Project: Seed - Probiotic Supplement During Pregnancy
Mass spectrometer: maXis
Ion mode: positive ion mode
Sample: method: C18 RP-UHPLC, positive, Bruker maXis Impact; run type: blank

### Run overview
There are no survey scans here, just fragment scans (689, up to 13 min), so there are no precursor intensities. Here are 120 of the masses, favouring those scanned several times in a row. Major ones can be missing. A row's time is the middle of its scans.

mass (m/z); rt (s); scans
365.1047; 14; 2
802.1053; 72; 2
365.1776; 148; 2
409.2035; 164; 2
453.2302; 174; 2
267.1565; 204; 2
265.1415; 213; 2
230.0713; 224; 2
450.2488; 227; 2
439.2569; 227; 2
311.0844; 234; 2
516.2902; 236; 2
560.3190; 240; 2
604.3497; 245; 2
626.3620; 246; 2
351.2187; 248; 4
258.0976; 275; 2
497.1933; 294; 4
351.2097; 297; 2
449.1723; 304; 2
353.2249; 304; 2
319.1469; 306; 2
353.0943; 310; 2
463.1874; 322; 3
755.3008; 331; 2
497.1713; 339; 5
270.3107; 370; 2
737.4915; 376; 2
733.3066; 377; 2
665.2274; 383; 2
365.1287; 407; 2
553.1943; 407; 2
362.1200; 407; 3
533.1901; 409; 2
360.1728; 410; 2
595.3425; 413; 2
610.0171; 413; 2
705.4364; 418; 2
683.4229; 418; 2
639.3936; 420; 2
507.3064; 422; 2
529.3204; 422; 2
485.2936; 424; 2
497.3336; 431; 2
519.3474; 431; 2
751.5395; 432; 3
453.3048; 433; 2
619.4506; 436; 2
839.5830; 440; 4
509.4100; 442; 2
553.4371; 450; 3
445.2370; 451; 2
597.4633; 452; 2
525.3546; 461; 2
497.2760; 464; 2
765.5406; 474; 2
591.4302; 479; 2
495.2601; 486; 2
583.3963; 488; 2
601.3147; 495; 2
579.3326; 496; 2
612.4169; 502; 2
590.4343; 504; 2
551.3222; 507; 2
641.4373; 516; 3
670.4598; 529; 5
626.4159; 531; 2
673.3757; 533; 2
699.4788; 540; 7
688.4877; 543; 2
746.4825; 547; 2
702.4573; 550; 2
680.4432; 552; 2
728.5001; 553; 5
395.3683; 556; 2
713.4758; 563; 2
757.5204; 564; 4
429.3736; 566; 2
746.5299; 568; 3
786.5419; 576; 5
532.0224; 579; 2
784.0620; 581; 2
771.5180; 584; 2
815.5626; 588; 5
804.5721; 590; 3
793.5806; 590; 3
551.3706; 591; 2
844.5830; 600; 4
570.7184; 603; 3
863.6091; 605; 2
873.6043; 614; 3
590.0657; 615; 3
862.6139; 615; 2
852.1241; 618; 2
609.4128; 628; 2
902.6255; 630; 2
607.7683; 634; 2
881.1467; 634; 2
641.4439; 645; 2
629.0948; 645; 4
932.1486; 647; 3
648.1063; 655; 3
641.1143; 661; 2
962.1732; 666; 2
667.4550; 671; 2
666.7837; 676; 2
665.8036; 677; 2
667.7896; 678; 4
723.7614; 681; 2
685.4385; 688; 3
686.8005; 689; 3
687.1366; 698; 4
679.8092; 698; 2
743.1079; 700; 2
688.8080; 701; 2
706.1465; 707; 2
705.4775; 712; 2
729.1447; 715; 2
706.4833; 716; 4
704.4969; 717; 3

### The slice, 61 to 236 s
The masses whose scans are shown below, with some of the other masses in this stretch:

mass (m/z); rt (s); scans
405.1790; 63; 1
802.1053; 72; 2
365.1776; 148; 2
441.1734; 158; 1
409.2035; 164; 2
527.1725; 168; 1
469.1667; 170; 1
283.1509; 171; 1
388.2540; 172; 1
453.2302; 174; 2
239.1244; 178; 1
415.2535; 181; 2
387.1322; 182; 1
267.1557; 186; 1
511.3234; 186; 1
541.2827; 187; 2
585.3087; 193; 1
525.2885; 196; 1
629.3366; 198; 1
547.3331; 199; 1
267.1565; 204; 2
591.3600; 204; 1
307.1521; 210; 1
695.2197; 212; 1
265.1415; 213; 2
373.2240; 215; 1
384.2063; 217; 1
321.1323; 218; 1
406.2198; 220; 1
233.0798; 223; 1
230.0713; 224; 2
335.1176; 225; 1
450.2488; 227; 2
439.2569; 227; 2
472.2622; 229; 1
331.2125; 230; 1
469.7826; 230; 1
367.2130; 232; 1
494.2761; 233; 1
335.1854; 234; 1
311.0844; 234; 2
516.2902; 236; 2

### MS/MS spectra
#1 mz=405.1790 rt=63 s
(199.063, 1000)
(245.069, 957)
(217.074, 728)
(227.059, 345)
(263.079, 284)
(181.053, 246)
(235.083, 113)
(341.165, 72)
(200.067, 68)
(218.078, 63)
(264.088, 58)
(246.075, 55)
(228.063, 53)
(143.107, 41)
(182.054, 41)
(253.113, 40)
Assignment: Formula candidates: C19H25N4O6+, score 0.11.

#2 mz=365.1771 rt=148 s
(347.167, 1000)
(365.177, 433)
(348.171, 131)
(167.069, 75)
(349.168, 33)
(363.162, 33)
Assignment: Neutral losses: H2O to 347.167. Formula candidates: C23H25O4+, score 0.87. If right, neutral C23H24O4, [M+H]+. Assuming C23H25O4+: peaks explained: 347.167 C23H23O3+, 167.069 C9H11O3+.

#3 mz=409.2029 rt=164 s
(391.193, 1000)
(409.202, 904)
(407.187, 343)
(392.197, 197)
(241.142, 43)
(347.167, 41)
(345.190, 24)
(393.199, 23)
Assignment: The ion is best explained as C25H29O5+.
Peak assignments:
  409.202 precursor
  391.193 C25H27O4+
  347.167 C23H23O3+
  241.142 C13H21O4+

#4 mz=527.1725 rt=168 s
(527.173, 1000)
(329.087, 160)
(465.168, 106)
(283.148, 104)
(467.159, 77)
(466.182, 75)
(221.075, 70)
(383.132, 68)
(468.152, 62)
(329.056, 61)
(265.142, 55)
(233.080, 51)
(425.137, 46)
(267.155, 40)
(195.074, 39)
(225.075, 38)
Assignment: C22H32NaO13+; most likely C22H32O13 as [M+Na]+. No structure assigned. This scan alone may not settle the call. Estimated probability 0.90.
Peak assignments:
  527.173 precursor
  467.159 C22H27O11+
  267.155 C13H24NaO4+
Candidates for C22H32O13 [M+Na]+, with the chance of each:
  COc1cc(CC(O)CO)ccc1OC1OC(COC(=O)CC(C)(O)CC(=O)O)C(O)C(O)C1O (in silico) 0.13
  something else 0.87

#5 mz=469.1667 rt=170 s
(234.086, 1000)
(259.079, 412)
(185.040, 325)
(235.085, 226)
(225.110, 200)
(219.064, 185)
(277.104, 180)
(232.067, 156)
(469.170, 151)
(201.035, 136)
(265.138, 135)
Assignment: C20H30NaO11+; most likely C20H30O11 as [M+Na]+. No structure assigned. This scan alone may not settle the call. Estimated probability 0.76.
Peak assignments:
  469.170 precursor
  277.104 C13H18NaO5+
  225.110 C10H18NaO4+
Candidates for C20H30O11 [M+Na]+, with the chance of each:
  COc1cc(C=CCO)cc(OC)c1OC(CO)COC1OC(CO)C(O)C(O)C1O 0.29
  something else 0.71

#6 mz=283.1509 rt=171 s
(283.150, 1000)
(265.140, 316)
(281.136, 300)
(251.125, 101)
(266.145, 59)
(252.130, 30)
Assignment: Neutral losses: H2O to 265.140, CH4O to 251.125. Formula candidates: C10H23N2O7+, score 0.81. If right, neutral C10H22N2O7, [M+H]+. Assuming C10H23N2O7+: peaks explained: 265.140 C10H21N2O6+, 251.125 C9H19N2O6+.

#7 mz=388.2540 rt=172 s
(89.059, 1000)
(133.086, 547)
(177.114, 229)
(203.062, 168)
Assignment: Composition C16H38NO9+; not identified further. This scan alone may not settle the call. Estimated probability 0.98.
Peak assignments:
  133.086 C6H13O3+
  89.059 C4H9O2+

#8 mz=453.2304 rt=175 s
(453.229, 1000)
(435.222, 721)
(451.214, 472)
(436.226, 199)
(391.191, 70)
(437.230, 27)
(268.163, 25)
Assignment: Neutral losses: H2O to 435.222. Formula candidates: C27H33O6+, score 0.77; C28H29N4O2+, score 0.20. Assuming C27H33O6+: fragment formulas: 435.222 C27H31O5+, 391.191 C25H27O4+.

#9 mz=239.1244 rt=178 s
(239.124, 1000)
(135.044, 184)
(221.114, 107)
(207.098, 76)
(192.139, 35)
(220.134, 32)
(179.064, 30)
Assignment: Neutral losses: H2O to 221.114, CH4O to 207.098. Formula candidates: C11H20NaO4+, score 0.16.

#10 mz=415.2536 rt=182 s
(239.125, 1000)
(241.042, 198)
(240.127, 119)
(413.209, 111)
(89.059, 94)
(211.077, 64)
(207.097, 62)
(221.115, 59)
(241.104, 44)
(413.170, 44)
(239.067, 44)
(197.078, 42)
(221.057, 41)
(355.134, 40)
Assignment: Composition C18H39O10+; not identified further. This scan alone may not settle the call. Much of the strong signal is not assigned to this ion.

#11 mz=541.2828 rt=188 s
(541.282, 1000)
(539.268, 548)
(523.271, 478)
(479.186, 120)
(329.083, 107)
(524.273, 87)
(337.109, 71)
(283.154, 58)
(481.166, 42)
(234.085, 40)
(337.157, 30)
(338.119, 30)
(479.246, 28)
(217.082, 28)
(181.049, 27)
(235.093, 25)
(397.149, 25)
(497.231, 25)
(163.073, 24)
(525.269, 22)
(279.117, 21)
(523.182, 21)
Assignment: Neutral losses: H2O to 523.271. Formula candidates: C32H37N4O4+, score 0.16.

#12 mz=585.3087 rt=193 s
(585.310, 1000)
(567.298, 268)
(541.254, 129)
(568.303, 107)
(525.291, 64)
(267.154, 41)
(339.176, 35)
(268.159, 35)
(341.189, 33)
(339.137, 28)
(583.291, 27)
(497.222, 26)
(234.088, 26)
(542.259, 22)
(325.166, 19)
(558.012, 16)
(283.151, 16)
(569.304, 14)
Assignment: Neutral losses: H2O to 567.298, C2H4O2 to 525.291.

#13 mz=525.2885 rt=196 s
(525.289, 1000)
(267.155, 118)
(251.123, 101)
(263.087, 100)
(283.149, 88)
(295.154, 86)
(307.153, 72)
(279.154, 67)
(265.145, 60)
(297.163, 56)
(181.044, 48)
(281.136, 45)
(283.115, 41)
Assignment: Composition C22H46NaO12+; not identified further. Another ion of the same compound would help confirm this.

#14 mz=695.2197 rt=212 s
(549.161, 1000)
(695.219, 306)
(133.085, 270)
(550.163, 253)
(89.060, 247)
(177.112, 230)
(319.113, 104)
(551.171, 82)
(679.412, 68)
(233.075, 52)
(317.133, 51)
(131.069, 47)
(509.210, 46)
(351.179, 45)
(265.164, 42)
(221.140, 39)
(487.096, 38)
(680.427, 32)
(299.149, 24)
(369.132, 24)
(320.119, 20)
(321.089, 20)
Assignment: Ion formula probably C30H40NaO17+. Estimated probability 0.51.
Peak assignments:
  695.219 precursor
  265.164 C12H25O6+
  177.112 C8H17O4+
  133.085 C6H13O3+
  131.069 C6H11O3+
  89.060 C4H9O2+

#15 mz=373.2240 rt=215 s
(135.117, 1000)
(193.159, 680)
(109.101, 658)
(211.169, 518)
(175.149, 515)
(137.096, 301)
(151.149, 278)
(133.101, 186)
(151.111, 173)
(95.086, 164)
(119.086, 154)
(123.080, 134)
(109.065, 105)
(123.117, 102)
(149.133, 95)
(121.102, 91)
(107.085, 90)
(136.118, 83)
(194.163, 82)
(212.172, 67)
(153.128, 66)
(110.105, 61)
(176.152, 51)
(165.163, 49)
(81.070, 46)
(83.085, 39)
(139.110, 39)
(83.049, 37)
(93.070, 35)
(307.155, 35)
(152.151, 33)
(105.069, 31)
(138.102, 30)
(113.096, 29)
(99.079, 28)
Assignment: C19H33O7+; most likely C19H32O7 as [M+H]+. No structure assigned. Estimated probability 0.98.
Peak assignments:
  211.169 C13H23O2+
  193.159 C13H21O+
  175.149 C13H19+
  165.163 C12H21+
  153.128 C10H17O+
  151.149 C11H19+
  151.111 C10H15O+
  149.133 C11H17+
  137.096 C9H13O+
  135.117 C10H15+
  133.101 C10H13+
  123.117 C9H15+
  123.080 C8H11O+
  121.102 C9H13+
  119.086 C9H11+
  109.101 C8H13+
  109.065 C7H9O+
  107.085 C8H11+
  95.086 C7H11+
  81.070 C6H9+
Candidates for C19H32O7 [M+H]+, with the chance of each:
  CC1=CC(=O)CC(C)(C)C1CCC(C)OC1OC(CO)C(O)C(O)C1O 0.12
  something else 0.88

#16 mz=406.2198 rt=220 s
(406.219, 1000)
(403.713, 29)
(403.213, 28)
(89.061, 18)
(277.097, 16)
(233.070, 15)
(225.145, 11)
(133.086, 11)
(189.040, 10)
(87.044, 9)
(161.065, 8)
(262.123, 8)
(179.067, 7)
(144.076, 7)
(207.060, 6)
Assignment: Small ions: 89.061 C4H9O2+, 87.044 C4H7O2+. Often a marker: 89.061 (polyethylene glycol unit); isomers are possible.

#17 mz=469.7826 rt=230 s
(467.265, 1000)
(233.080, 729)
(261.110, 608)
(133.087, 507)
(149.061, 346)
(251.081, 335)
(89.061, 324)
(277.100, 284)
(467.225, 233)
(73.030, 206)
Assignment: Small ions: 89.061 C4H9O2+, 73.030 C3H5O2+. Often a marker: 89.061 (polyethylene glycol unit); isomers are possible.

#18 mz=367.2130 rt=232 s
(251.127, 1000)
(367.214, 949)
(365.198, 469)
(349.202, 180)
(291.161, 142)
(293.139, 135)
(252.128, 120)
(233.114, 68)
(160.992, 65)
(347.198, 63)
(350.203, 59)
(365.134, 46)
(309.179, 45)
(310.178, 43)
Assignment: Ion formula probably C20H31O6+. Estimated probability 0.64.
Peak assignments:
  367.214 precursor
  349.202 C20H29O5+
  293.139 C16H21O5+
  291.161 C17H23O4+
  251.127 C14H19O4+

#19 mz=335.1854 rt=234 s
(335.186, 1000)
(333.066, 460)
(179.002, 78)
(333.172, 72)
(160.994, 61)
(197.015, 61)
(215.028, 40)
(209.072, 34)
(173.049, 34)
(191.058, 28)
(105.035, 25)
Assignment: Ion formula probably C17H28NaO5+. Another ion of the same compound would help confirm this.

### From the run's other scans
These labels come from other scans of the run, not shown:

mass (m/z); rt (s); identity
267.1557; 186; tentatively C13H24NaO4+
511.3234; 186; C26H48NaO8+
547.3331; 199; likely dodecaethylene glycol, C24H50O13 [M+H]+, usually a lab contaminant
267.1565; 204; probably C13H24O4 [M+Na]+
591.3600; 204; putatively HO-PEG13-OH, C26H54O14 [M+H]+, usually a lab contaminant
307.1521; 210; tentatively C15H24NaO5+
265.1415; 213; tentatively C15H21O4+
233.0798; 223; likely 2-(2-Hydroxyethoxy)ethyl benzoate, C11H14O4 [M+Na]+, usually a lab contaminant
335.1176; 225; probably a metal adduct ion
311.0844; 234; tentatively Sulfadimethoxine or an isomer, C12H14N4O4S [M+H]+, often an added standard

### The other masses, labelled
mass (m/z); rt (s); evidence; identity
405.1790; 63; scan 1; not assigned
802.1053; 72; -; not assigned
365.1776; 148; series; probably a PEG-type polymer or detergent, one of a series 44.026 Da apart in neutral mass
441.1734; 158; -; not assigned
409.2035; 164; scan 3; C25H29O5+, in a PEG-type series, so probably a contaminant
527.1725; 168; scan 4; probably C22H32O13 [M+Na]+
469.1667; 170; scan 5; probably C20H30O11 [M+Na]+
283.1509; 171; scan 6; not assigned
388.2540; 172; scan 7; probably C16H38NO9+
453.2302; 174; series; probably a PEG-type polymer or detergent, one of a series 44.026 Da apart in neutral mass
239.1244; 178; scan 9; not assigned
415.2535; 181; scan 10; probably C18H39O10+ (the spectrum may be mixed)
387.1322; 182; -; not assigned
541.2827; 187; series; probably a PEG-type polymer or detergent, one of a series 44.026 Da apart in neutral mass
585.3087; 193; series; probably a PEG-type polymer or detergent, one of a series 44.026 Da apart in neutral mass
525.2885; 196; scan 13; probably C22H46NaO12+
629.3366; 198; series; probably a PEG-type polymer or detergent, one of a series 44.026 Da apart in neutral mass
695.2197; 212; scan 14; tentatively C30H40NaO17+
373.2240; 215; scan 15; probably C19H32O7 [M+H]+
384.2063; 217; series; probably a PEG-type polymer or detergent, one of a series 44.026 Da apart in neutral mass
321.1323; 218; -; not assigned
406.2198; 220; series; probably a PEG-type polymer or detergent, one of a series 44.026 Da apart in neutral mass
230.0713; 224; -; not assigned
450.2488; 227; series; probably a PEG-type polymer or detergent, one of a series 44.026 Da apart in neutral mass
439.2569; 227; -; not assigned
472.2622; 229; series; probably a PEG-type polymer or detergent, one of a series 44.026 Da apart in neutral mass
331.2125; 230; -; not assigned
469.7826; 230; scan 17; not assigned
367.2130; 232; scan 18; tentatively C20H31O6+
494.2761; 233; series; probably a PEG-type polymer or detergent, one of a series 44.026 Da apart in neutral mass
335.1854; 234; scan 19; tentatively C17H28NaO5+
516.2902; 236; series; probably a PEG-type polymer or detergent, one of a series 44.026 Da apart in neutral mass